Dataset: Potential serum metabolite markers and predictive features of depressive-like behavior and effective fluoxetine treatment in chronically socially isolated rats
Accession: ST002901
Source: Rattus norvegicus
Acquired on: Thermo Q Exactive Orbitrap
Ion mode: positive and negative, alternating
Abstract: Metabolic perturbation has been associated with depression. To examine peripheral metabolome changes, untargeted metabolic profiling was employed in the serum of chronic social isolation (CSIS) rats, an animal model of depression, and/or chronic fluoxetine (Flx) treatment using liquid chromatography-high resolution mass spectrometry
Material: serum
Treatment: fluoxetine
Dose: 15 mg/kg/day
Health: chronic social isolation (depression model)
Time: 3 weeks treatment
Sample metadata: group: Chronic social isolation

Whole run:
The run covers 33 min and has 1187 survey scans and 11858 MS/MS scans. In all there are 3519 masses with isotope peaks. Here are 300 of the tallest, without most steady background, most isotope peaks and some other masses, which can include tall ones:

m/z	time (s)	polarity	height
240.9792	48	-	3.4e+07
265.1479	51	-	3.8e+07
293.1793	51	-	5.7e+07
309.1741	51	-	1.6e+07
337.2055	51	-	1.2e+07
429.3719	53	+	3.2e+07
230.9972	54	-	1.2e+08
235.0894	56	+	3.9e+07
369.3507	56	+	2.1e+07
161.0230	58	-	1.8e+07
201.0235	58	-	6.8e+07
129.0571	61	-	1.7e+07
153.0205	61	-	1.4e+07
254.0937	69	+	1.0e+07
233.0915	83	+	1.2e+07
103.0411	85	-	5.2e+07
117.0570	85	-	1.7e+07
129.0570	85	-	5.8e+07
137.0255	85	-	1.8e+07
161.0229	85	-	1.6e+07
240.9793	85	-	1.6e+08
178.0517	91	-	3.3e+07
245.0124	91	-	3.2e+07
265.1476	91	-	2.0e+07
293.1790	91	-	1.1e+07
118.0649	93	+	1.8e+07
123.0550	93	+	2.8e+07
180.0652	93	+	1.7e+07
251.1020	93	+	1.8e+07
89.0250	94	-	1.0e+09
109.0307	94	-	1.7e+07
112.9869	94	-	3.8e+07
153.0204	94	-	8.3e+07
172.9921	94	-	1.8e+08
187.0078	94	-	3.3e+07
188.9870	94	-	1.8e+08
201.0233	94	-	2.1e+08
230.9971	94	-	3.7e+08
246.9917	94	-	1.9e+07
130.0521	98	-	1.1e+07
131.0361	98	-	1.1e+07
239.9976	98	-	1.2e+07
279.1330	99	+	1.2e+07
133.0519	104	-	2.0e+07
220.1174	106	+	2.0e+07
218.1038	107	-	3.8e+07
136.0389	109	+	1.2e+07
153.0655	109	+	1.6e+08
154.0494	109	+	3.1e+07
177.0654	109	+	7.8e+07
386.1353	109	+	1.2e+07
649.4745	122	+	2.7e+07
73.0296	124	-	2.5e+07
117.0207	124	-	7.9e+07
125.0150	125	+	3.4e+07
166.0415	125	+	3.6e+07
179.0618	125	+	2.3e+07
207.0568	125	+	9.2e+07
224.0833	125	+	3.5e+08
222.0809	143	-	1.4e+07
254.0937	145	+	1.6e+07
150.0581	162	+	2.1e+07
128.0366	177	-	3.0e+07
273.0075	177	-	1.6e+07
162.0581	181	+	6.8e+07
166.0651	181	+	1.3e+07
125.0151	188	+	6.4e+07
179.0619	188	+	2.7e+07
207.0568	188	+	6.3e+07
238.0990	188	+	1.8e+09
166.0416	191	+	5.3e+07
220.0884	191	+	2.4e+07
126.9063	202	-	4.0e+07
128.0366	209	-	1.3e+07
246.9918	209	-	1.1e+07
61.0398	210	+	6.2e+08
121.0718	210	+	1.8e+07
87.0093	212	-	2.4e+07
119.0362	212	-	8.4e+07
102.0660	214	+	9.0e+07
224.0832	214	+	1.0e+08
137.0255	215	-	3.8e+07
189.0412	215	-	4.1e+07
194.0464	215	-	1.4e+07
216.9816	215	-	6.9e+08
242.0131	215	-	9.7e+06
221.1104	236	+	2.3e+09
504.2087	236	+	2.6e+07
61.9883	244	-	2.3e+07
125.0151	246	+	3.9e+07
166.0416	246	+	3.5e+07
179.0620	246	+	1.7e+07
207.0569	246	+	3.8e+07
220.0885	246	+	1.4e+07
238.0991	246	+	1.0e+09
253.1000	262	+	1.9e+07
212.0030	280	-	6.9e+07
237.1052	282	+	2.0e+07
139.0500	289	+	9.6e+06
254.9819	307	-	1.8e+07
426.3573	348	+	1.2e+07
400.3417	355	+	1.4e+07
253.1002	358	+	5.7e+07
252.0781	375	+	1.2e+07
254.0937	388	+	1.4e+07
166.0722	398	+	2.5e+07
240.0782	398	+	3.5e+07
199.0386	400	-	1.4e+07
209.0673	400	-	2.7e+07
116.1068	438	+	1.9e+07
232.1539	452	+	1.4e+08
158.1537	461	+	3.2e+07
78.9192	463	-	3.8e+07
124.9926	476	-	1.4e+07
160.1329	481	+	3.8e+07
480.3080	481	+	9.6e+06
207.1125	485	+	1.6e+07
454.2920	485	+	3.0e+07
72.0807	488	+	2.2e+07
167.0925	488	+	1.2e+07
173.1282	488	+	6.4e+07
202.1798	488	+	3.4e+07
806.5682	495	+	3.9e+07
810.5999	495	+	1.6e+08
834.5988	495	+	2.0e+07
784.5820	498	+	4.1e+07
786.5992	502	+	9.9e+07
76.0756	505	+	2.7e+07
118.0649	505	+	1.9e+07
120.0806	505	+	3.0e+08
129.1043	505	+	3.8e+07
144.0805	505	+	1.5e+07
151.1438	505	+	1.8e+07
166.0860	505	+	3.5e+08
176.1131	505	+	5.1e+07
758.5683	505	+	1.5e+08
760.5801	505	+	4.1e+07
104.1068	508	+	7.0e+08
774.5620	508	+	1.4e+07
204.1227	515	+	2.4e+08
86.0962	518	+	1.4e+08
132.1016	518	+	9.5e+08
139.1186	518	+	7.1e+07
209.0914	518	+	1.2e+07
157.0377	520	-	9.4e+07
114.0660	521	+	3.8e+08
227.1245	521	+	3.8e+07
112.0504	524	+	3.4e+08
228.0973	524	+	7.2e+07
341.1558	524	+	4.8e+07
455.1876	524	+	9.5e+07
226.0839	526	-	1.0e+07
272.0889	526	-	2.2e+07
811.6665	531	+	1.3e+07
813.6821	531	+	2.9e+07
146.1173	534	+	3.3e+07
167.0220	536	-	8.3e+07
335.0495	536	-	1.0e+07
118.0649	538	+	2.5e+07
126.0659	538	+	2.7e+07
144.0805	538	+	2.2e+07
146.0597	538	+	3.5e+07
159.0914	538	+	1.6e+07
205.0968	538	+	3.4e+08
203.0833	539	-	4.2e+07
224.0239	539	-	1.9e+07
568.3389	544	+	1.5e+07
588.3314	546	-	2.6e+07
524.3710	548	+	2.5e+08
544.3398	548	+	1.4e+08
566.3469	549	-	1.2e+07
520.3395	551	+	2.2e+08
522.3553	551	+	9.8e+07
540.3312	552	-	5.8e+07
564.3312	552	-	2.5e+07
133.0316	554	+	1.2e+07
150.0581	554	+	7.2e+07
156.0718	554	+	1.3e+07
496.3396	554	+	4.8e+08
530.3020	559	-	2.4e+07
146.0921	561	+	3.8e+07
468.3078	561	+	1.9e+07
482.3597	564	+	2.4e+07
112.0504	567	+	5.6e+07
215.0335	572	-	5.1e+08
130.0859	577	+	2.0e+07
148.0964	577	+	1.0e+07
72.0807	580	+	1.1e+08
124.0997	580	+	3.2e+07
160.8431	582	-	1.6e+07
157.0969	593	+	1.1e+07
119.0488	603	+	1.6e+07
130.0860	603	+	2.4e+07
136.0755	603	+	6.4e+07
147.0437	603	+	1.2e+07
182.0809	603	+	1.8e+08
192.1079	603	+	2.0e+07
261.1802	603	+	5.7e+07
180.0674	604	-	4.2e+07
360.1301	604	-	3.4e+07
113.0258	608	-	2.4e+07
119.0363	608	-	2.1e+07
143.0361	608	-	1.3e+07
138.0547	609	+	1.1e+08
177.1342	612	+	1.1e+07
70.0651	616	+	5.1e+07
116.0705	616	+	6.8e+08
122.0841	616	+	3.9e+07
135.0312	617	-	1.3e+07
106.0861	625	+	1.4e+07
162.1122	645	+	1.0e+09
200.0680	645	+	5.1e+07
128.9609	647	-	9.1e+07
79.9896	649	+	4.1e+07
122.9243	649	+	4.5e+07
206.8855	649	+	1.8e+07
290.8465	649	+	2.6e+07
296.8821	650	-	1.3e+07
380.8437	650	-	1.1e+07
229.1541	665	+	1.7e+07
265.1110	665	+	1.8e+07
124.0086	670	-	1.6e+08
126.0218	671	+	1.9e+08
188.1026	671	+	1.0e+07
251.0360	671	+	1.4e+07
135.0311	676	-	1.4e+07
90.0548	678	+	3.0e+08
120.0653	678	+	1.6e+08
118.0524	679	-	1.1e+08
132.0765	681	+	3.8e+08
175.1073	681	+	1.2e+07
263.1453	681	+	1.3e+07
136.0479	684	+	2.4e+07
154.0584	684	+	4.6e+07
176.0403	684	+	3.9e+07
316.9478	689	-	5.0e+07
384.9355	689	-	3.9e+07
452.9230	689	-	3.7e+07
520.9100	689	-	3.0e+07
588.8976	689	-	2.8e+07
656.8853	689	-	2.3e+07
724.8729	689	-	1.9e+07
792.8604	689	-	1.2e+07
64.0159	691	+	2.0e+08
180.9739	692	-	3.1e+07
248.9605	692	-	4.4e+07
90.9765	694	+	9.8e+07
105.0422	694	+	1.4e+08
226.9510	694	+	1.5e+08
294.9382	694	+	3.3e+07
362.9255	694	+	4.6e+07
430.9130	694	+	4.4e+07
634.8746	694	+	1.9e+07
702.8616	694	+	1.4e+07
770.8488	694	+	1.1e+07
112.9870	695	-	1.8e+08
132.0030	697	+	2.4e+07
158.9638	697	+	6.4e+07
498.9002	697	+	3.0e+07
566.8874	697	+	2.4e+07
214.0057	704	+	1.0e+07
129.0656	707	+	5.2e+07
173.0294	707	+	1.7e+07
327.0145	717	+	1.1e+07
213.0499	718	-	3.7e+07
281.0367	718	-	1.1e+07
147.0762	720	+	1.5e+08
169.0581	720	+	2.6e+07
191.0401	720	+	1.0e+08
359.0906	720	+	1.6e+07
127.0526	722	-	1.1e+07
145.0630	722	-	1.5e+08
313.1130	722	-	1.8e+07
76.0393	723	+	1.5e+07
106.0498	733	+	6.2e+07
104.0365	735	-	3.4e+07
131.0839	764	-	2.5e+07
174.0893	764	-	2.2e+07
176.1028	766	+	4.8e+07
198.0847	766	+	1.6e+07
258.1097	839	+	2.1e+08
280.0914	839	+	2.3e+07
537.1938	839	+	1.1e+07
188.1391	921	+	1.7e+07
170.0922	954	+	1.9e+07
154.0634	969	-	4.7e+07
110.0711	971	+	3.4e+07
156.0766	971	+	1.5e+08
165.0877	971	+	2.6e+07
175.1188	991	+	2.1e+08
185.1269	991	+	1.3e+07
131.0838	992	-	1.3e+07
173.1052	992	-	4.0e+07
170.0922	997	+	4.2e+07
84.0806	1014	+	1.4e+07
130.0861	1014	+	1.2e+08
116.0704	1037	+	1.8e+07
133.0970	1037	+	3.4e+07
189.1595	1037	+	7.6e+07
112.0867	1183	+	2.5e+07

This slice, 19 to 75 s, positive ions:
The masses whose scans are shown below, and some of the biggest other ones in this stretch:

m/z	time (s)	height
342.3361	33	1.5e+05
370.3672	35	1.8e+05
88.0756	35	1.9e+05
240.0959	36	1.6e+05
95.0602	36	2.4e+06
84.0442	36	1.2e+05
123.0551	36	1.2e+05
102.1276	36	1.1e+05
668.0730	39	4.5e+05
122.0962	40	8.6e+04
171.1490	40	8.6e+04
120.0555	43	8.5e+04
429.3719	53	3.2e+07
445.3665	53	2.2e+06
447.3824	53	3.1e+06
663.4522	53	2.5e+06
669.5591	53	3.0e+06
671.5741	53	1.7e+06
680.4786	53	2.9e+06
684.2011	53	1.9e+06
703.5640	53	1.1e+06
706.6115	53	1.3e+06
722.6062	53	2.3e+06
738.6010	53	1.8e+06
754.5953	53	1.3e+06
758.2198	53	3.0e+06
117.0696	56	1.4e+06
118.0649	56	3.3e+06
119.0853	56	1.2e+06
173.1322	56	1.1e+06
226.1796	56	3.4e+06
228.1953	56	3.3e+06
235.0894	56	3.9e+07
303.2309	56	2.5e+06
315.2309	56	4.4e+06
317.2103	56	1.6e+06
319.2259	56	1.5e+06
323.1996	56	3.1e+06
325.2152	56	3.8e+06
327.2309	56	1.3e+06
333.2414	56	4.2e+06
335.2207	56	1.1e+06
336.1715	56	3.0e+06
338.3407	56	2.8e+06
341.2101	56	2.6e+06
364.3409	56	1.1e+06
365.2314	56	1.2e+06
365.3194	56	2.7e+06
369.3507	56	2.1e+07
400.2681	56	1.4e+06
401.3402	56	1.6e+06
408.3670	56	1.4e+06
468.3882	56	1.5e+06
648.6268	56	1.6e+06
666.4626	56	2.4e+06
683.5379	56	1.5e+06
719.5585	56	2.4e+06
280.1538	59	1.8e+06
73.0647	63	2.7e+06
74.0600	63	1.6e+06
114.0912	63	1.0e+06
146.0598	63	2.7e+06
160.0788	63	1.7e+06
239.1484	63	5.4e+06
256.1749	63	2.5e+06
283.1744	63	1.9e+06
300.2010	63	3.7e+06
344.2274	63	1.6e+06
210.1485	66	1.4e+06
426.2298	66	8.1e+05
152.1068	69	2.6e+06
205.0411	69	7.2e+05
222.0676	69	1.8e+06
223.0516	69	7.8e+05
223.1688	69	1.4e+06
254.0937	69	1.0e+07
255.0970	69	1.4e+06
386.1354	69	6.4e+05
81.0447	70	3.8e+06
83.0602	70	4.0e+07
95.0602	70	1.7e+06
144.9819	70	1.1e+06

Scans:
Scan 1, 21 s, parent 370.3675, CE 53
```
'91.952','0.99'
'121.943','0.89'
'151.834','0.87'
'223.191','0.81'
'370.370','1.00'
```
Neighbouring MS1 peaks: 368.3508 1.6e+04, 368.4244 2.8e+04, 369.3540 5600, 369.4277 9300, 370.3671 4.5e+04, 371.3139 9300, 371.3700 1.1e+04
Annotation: Best ion formula, uncertain: C23H48NO2+. Much of the strong signal is not assigned to this ion.

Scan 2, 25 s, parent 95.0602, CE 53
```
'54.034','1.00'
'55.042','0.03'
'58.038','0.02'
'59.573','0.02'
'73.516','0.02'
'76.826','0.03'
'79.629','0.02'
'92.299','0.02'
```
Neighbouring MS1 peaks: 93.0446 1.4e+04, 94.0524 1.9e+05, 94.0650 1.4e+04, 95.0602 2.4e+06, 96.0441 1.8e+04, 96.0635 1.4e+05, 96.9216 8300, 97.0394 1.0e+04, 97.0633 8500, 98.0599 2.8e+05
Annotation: Ion formula C5H7N2+; adduct and structure open.
Assigned peaks:
54.034 = C3H4N+ loss of C2H3N

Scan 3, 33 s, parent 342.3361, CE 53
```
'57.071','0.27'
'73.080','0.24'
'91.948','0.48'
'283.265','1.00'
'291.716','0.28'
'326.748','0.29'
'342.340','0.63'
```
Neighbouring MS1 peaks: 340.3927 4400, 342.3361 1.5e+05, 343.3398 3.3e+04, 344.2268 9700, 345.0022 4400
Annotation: Ion formula C21H44NO2+; adduct and structure open. A better scan would help confirm this.

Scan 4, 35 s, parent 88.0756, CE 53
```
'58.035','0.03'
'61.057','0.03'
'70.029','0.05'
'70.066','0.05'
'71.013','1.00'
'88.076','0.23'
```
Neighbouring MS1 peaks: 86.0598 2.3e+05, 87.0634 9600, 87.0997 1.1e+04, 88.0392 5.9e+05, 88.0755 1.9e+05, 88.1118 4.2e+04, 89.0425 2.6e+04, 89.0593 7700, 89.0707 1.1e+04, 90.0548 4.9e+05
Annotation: Best ion formula, uncertain: C4H10NO+. Much of the strong signal is not assigned to this ion. The spectrum may be mixed.

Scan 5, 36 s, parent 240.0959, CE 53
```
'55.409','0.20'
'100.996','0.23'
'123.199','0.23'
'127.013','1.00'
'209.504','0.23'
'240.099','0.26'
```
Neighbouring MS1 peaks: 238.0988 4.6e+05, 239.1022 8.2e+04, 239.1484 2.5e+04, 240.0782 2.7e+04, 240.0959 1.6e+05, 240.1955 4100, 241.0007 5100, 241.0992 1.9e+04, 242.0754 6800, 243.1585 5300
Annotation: Ion formula C13H17ClNO+; adduct and structure open. The selected precursor is its M+2 isotope peak.

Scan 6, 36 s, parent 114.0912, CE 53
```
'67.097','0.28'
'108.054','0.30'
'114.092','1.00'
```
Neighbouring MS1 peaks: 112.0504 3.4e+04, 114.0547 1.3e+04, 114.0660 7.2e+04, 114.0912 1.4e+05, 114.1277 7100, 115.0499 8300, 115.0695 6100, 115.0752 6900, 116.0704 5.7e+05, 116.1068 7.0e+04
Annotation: Ion formula C6H12NO+; adduct and structure open. A better scan would help confirm this.

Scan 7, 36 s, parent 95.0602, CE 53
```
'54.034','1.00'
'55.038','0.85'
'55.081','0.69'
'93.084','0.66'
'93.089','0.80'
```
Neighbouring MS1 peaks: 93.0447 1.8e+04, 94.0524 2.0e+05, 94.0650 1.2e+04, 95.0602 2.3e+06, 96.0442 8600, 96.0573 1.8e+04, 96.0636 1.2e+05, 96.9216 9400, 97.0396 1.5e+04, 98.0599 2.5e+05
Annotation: Ion formula C5H7N2+; adduct and structure open. Much of the strong signal is not assigned to this ion.

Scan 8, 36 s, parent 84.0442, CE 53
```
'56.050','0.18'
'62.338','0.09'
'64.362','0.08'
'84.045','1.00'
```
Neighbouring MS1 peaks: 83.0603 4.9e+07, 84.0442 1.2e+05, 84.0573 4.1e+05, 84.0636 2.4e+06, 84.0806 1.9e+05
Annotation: Ion C4H6NO+, likely [M+H]+ of C4H5NO; structure open. A better scan would help confirm this. The spectrum may be mixed.
Assigned peaks:
56.050 = C3H6N+ loss of CO
84.045 = precursor

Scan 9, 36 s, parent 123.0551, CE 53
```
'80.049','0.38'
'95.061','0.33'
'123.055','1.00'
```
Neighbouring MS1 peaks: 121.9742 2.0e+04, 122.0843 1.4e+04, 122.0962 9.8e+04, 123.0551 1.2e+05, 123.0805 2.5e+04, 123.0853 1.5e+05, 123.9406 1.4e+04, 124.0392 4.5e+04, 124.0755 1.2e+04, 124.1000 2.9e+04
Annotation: Ion C6H7N2O+, likely [M+H]+ of C6H6N2O; structure open. A better scan would help confirm this. The spectrum may be mixed.
Assigned peaks:
80.049 = C5H6N+ loss of HNCO
95.061 = C5H7N2+ loss of CO
123.055 = precursor

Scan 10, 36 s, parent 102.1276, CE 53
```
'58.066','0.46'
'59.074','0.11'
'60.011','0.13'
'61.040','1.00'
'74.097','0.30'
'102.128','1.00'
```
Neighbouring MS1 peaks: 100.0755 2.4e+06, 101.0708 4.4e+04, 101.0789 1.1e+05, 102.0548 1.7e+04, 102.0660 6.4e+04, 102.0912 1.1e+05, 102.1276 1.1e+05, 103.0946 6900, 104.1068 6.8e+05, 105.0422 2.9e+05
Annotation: Ion C6H16N+, likely [M+H]+ of C6H15N; structure open. The spectrum may be mixed.

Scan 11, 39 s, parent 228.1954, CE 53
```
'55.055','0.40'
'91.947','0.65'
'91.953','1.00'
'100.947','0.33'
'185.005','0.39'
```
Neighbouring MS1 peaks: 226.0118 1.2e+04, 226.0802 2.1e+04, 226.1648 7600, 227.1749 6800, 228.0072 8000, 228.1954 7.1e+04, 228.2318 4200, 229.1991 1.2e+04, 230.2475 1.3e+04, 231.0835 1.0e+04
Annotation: Best ion formula, uncertain: C13H26NO2+. Much of the strong signal is not assigned to this ion.

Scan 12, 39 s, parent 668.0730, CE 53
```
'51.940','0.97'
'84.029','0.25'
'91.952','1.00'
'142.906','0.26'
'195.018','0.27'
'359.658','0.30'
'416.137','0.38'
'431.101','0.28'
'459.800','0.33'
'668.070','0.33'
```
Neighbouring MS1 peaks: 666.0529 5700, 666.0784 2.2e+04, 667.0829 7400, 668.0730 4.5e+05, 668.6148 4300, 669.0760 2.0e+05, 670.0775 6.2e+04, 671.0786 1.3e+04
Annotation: Reads as inorganic or metal-containing ion.

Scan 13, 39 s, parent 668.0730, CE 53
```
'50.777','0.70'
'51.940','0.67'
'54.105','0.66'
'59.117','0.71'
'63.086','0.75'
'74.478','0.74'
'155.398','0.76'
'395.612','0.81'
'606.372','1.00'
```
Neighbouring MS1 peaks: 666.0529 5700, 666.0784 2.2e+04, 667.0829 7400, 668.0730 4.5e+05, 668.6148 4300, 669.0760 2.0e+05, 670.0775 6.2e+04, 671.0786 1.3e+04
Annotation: Reads as inorganic or metal-containing ion. A better scan would help confirm this.

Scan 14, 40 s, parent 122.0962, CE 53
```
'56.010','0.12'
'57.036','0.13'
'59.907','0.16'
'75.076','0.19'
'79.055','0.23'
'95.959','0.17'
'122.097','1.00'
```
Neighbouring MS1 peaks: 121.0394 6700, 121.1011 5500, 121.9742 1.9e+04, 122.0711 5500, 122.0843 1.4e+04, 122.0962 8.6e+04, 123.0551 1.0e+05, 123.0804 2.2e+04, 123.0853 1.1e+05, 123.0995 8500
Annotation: Ion formula C8H12N+; adduct and structure open.

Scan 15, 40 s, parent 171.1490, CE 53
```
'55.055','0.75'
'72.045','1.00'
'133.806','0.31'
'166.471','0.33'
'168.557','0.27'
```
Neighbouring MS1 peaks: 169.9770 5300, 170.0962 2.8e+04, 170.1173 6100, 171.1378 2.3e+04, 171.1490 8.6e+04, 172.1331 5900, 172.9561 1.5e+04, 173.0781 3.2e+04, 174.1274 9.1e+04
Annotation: Ion C9H19N2O+, likely [M+H]+ of C9H18N2O; structure open.
Assigned peaks:
55.055 = C4H7+ loss of C5H12N2O
72.045 = C3H6NO+ loss of C6H13N

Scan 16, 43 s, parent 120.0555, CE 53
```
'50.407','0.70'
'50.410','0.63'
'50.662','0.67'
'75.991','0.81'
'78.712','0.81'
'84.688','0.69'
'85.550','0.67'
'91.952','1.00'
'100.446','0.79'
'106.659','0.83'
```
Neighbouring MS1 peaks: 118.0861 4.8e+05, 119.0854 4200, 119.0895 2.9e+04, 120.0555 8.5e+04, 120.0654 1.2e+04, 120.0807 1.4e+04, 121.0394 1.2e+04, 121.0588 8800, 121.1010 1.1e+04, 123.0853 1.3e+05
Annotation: Best ion formula, uncertain: C6H6N3+. A better scan would help confirm this. Much of the strong signal is not assigned to this ion.

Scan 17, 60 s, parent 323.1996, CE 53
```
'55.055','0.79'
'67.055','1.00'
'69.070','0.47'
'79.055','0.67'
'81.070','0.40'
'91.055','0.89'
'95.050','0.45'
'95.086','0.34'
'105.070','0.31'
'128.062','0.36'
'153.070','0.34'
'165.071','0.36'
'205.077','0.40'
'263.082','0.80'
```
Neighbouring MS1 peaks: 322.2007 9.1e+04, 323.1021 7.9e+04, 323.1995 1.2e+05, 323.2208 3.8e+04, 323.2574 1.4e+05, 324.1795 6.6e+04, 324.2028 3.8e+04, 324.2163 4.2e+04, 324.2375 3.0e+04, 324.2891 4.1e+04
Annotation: Ion formula C22H27O2+; adduct and structure open. A better scan would help confirm this. The spectrum may be mixed.
Assigned peaks:
55.055 = C4H7+
67.055 = C5H7+
69.070 = C5H9+
79.055 = C6H7+
81.070 = C6H9+
91.055 = C7H7+
95.050 = C6H7O+
95.086 = C7H11+
105.070 = C8H9+
128.062 = C10H8+•
153.070 = C12H9+ loss of C10H18O2
165.071 = C13H9+ loss of C9H18O2

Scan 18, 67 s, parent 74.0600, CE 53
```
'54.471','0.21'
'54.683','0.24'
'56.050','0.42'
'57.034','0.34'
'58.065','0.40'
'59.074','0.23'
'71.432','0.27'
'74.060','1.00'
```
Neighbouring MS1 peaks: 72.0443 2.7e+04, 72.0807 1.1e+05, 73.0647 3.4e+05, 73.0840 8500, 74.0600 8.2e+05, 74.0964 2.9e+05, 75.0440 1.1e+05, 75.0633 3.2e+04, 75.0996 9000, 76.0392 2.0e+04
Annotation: Ion C3H8NO+, likely [M+H]+ of C3H7NO; structure open.

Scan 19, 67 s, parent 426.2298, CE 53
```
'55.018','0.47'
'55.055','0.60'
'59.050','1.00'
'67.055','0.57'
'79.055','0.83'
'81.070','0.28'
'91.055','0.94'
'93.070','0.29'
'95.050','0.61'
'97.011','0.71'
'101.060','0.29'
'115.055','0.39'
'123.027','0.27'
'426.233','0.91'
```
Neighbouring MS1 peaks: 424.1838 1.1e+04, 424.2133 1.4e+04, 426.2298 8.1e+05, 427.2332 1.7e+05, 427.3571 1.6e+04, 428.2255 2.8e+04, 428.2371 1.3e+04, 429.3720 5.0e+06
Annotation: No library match. Tentative formulas, best first: C22H36NO5S+, score 0.90. If C22H36NO5S+: peaks explained: 123.027 C7H7S+, 115.055 C9H7+, 101.060 C5H9O2+, 97.011 C5H5S+, 95.050 C6H7O+, 93.070 C7H9+, 91.055 C7H7+, 81.070 C6H9+, 79.055 C6H7+, 67.055 C5H7+, 59.050 C3H7O+, 55.055 C4H7+, 55.018 C3H3O+.

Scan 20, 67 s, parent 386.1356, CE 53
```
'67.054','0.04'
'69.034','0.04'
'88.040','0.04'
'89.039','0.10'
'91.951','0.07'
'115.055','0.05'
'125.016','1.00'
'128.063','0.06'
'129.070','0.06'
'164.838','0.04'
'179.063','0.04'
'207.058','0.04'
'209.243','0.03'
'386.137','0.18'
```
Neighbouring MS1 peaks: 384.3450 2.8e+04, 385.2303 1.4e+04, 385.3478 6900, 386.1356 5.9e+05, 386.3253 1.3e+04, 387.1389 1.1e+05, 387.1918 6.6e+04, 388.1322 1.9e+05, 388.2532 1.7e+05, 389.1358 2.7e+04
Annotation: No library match. Tentative formulas, best first: C18H25ClNO6+, score 0.21.

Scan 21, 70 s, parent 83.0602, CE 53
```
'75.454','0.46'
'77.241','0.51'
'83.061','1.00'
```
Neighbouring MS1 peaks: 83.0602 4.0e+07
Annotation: Ion formula C4H7N2+; adduct and structure open. A better scan would help confirm this.

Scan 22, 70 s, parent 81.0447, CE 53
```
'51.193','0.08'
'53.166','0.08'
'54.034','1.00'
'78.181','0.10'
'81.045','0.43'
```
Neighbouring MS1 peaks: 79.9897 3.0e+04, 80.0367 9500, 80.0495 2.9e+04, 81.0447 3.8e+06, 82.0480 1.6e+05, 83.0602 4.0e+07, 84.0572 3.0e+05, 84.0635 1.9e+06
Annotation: Ion C4H5N2+, likely [M+H]+ of C4H4N2; structure open. A better scan would help confirm this.
Assigned peaks:
54.034 = C3H4N+ loss of HCN
81.045 = precursor
Structure candidates, most likely first:
Pyrimidine, c1cncnc1 as [M+H]+, p=31%
1H-imidazol-5-ylmethanol, OCc1cnc[nH]1 as [M+H-H2O]+, p=6%
Pyrazine, c1cnccn1 as [M+H]+, p=3%
none of these, p=60%

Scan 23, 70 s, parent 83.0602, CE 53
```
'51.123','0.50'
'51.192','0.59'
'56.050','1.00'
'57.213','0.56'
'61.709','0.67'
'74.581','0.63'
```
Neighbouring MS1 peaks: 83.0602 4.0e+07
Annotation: Ion formula C4H7N2+; adduct and structure open. A better scan would help confirm this. Much of the strong signal is not assigned to this ion.

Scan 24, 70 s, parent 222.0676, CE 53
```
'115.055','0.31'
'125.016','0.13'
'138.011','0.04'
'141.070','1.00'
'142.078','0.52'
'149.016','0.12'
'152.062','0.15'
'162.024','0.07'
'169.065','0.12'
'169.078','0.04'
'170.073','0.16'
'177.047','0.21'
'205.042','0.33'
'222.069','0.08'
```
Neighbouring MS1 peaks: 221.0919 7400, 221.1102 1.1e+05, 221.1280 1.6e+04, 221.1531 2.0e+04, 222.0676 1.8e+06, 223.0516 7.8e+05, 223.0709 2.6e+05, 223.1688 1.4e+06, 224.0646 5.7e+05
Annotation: [M+H]+ of C12H12ClNO, probably Dehydronorketamine, NC1(c2ccccc2Cl)CCC=CC1=O.
Assigned peaks:
115.055 = C9H7+ loss of C3H6ClNO
125.016 = C7H6Cl+ chlorobenzyl
138.011 = C7H5ClN+ loss of C5H8O
141.070 = C11H9+ loss of CH4ClNO
142.078 = C11H10+•
149.016 = C9H6Cl+ loss of C3H7NO
152.062 = C12H8+•
169.065 = C9H12ClN+•
177.047 = C11H10Cl+ loss of CH3NO
205.042 = C12H10ClO+ loss of NH3
222.069 = precursor
Structure candidates for C12H12ClNO [M+H]+, most likely first:
Dehydronorketamine, NC1(c2ccccc2Cl)CCC=CC1=O, p=76%
none of these, p=24%

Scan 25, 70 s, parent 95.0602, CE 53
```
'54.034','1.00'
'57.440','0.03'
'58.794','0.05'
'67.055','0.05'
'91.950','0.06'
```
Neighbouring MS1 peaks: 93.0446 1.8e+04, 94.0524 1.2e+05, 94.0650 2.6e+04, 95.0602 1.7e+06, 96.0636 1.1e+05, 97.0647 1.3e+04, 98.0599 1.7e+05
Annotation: Ion formula C5H7N2+; adduct and structure open.
Assigned peaks:
54.034 = C3H4N+ loss of C2H3N

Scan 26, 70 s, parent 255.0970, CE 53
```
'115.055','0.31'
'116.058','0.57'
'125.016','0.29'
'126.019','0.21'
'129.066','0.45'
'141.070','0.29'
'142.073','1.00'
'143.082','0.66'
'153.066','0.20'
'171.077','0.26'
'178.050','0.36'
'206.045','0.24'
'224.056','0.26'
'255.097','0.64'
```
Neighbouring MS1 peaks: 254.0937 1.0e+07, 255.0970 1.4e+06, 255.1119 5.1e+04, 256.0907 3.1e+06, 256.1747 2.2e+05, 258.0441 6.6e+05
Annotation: Best ion formula, uncertain: C13H17ClNO2+. The selected precursor is its M+1 isotope peak.

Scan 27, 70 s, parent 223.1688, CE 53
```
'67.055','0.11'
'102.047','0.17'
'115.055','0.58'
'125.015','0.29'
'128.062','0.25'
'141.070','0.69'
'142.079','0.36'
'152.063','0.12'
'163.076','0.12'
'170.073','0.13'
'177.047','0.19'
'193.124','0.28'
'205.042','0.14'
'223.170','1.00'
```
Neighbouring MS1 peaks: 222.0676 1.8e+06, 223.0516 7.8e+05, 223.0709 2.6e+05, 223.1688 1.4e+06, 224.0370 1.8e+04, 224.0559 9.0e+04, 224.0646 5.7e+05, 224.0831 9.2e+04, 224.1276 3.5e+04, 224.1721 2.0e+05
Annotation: Best ion formula, uncertain: C14H23O2+.

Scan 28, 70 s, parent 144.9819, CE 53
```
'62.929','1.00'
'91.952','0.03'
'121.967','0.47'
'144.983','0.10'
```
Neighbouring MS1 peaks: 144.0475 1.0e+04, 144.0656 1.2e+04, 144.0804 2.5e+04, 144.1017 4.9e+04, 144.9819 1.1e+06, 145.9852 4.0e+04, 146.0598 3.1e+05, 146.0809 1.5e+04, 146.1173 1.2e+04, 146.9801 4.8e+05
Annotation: Reads as inorganic or metal-containing ion.

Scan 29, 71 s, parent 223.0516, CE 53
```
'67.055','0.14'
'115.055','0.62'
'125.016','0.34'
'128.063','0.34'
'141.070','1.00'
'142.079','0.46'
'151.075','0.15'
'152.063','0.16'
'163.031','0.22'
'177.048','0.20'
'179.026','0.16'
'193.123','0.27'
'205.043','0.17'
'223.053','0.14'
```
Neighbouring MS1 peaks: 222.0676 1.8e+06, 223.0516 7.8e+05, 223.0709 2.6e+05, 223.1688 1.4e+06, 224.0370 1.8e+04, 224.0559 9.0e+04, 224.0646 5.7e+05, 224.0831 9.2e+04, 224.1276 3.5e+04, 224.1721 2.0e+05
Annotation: Ion C12H12ClO2+, likely [M+H]+ of C12H11ClO2; structure open. The spectrum may be mixed.
Assigned peaks:
67.055 = C5H7+ loss of C7H5ClO2
115.055 = C9H7+ loss of C3H5ClO2
125.016 = C7H6Cl+ loss of C5H6O2
128.063 = C10H8+•
141.070 = C11H9+ loss of CH3ClO2
142.079 = C11H10+•
151.075 = C9H11O2+ loss of C3HCl
152.063 = C12H8+•
163.031 = C10H8Cl+ loss of C2H4O2
177.048 = C11H10Cl+ loss of CH2O2
179.026 = C10H8ClO+ loss of C2H4O
223.053 = precursor

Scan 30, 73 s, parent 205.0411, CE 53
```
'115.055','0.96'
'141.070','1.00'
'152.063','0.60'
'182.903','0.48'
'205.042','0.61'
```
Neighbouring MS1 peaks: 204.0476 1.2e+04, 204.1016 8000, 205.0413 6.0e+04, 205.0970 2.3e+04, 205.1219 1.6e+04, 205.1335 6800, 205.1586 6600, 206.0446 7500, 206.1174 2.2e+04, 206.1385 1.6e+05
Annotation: Elutes with scan 24, and the two masses fit one molecule, C12H12ClNO, as [M+H]+ there and [M+H-NH3]+ here. The ion is then C12H10ClO+.
Assigned peaks:
115.055 = C9H7+ loss of C3H3ClO
141.070 = C11H9+ loss of CHClO
152.063 = C12H8+•
205.042 = precursor
Structure candidates for C12H9ClO [M+H]+, most likely first:
Oc1ccc(-c2ccc(Cl)cc2)cc1, p=33%
2-(1-chloronaphthalen-2-yl)acetaldehyde, O=CCc1ccc2ccccc2c1Cl, p=3%
none of these, p=64%

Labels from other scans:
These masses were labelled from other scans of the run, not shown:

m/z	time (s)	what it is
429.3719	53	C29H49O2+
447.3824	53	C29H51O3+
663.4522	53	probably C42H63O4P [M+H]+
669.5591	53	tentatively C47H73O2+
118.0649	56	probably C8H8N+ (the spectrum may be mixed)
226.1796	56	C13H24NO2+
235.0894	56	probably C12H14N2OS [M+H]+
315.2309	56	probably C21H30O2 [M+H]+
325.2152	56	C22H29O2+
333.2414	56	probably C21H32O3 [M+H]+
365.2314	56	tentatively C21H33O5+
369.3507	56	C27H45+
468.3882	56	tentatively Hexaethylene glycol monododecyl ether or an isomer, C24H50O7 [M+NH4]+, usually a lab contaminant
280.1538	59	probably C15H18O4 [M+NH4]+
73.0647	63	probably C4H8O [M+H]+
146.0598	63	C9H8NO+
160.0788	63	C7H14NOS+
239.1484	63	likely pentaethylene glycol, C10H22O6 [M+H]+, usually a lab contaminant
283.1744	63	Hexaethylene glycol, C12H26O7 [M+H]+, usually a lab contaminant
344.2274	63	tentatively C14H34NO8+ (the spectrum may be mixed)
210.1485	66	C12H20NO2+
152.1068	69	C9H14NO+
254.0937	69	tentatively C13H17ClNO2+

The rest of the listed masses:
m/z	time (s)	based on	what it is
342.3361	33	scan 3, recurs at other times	probably C21H44NO2+ (perhaps background, or a peak's tail)
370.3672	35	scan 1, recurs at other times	tentatively C23H48NO2+ (the spectrum may be mixed) (perhaps background, or a peak's tail)
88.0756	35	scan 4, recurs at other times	tentatively C4H10NO+ (the spectrum may be mixed) (perhaps background, or a peak's tail)
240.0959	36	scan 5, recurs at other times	perhaps an isotope peak of C13H17ClNO+ (perhaps background, or a peak's tail)
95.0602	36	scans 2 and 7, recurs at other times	C5H7N2+ (perhaps background, or a peak's tail)
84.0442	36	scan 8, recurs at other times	probably C4H5NO [M+H]+ (the spectrum may be mixed) (perhaps background, or a peak's tail)
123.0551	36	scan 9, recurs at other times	probably C6H6N2O [M+H]+ (the spectrum may be mixed) (perhaps background, or a peak's tail)
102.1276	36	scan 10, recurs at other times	probably C6H15N [M+H]+ (the spectrum may be mixed) (perhaps background, or a peak's tail)
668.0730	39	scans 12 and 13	probably an inorganic or metal-containing ion
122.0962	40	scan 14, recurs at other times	probably C8H12N+ (perhaps background, or a peak's tail)
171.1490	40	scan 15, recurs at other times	probably C9H18N2O [M+H]+ (perhaps background, or a peak's tail)
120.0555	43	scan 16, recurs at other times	tentatively C6H6N3+ (the spectrum may be mixed) (perhaps background, or a peak's tail)
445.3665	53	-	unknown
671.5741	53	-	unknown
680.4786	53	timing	probably [M+NH4]+ of the molecule that gives 663.4522 (C42H63O4P)
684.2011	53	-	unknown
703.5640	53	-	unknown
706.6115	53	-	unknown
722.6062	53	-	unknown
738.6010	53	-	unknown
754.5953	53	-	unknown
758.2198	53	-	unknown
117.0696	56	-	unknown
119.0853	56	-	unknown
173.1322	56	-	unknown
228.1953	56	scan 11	tentatively C13H26NO2+ (the spectrum may be mixed)
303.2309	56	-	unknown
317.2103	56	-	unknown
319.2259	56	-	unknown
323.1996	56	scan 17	probably C22H27O2+ (the spectrum may be mixed)
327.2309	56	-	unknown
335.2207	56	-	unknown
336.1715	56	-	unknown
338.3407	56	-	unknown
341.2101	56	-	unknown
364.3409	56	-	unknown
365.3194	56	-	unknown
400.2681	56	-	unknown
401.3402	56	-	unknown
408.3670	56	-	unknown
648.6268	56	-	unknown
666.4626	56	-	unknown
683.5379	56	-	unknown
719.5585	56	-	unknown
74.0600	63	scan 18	probably C3H7NO [M+H]+
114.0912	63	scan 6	probably C6H12NO+
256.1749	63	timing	probably [M+NH4]+ of the molecule that gives 239.1484 (likely pentaethylene glycol), usually a lab contaminant
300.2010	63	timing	probably [M+NH4]+ of the molecule that gives 283.1744 (Hexaethylene glycol), usually a lab contaminant
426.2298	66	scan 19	unknown
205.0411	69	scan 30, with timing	probably [M+H-NH3]+ of the molecule that gives 222.0676 (likely Dehydronorketamine)
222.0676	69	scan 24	likely Dehydronorketamine, C12H12ClNO [M+H]+
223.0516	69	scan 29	probably C12H11ClO2 [M+H]+ (the spectrum may be mixed)
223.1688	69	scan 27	tentatively C14H23O2+
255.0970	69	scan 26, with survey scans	probably an isotope peak of 254.0937
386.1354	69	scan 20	unknown
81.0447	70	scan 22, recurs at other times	probably C4H4N2 [M+H]+ (perhaps background, or a peak's tail)
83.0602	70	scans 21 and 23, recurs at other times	probably C4H7N2+ (perhaps background, or a peak's tail)
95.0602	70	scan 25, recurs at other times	C5H7N2+ (perhaps background, or a peak's tail)
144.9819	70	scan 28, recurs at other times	probably an inorganic or metal-containing ion (perhaps background, or a peak's tail)

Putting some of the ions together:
- At 53 s, 2 masses probably come from one molecule, C42H63O4P: 663.4522 [M+H]+ and 680.4786 [M+NH4]+.
- At 63 s, 2 masses probably come from one molecule, likely pentaethylene glycol (C10H22O6), usually a lab contaminant: 239.1484 [M+H]+ and 256.1749 [M+NH4]+.
- At 63 s, 2 masses probably come from one molecule, Hexaethylene glycol (C12H26O7), usually a lab contaminant: 283.1744 [M+H]+ and 300.2010 [M+NH4]+.
- At 69 s, 2 masses probably come from one molecule, likely Dehydronorketamine (C12H12ClNO): 222.0676 [M+H]+ and 205.0411 [M+H-NH3]+.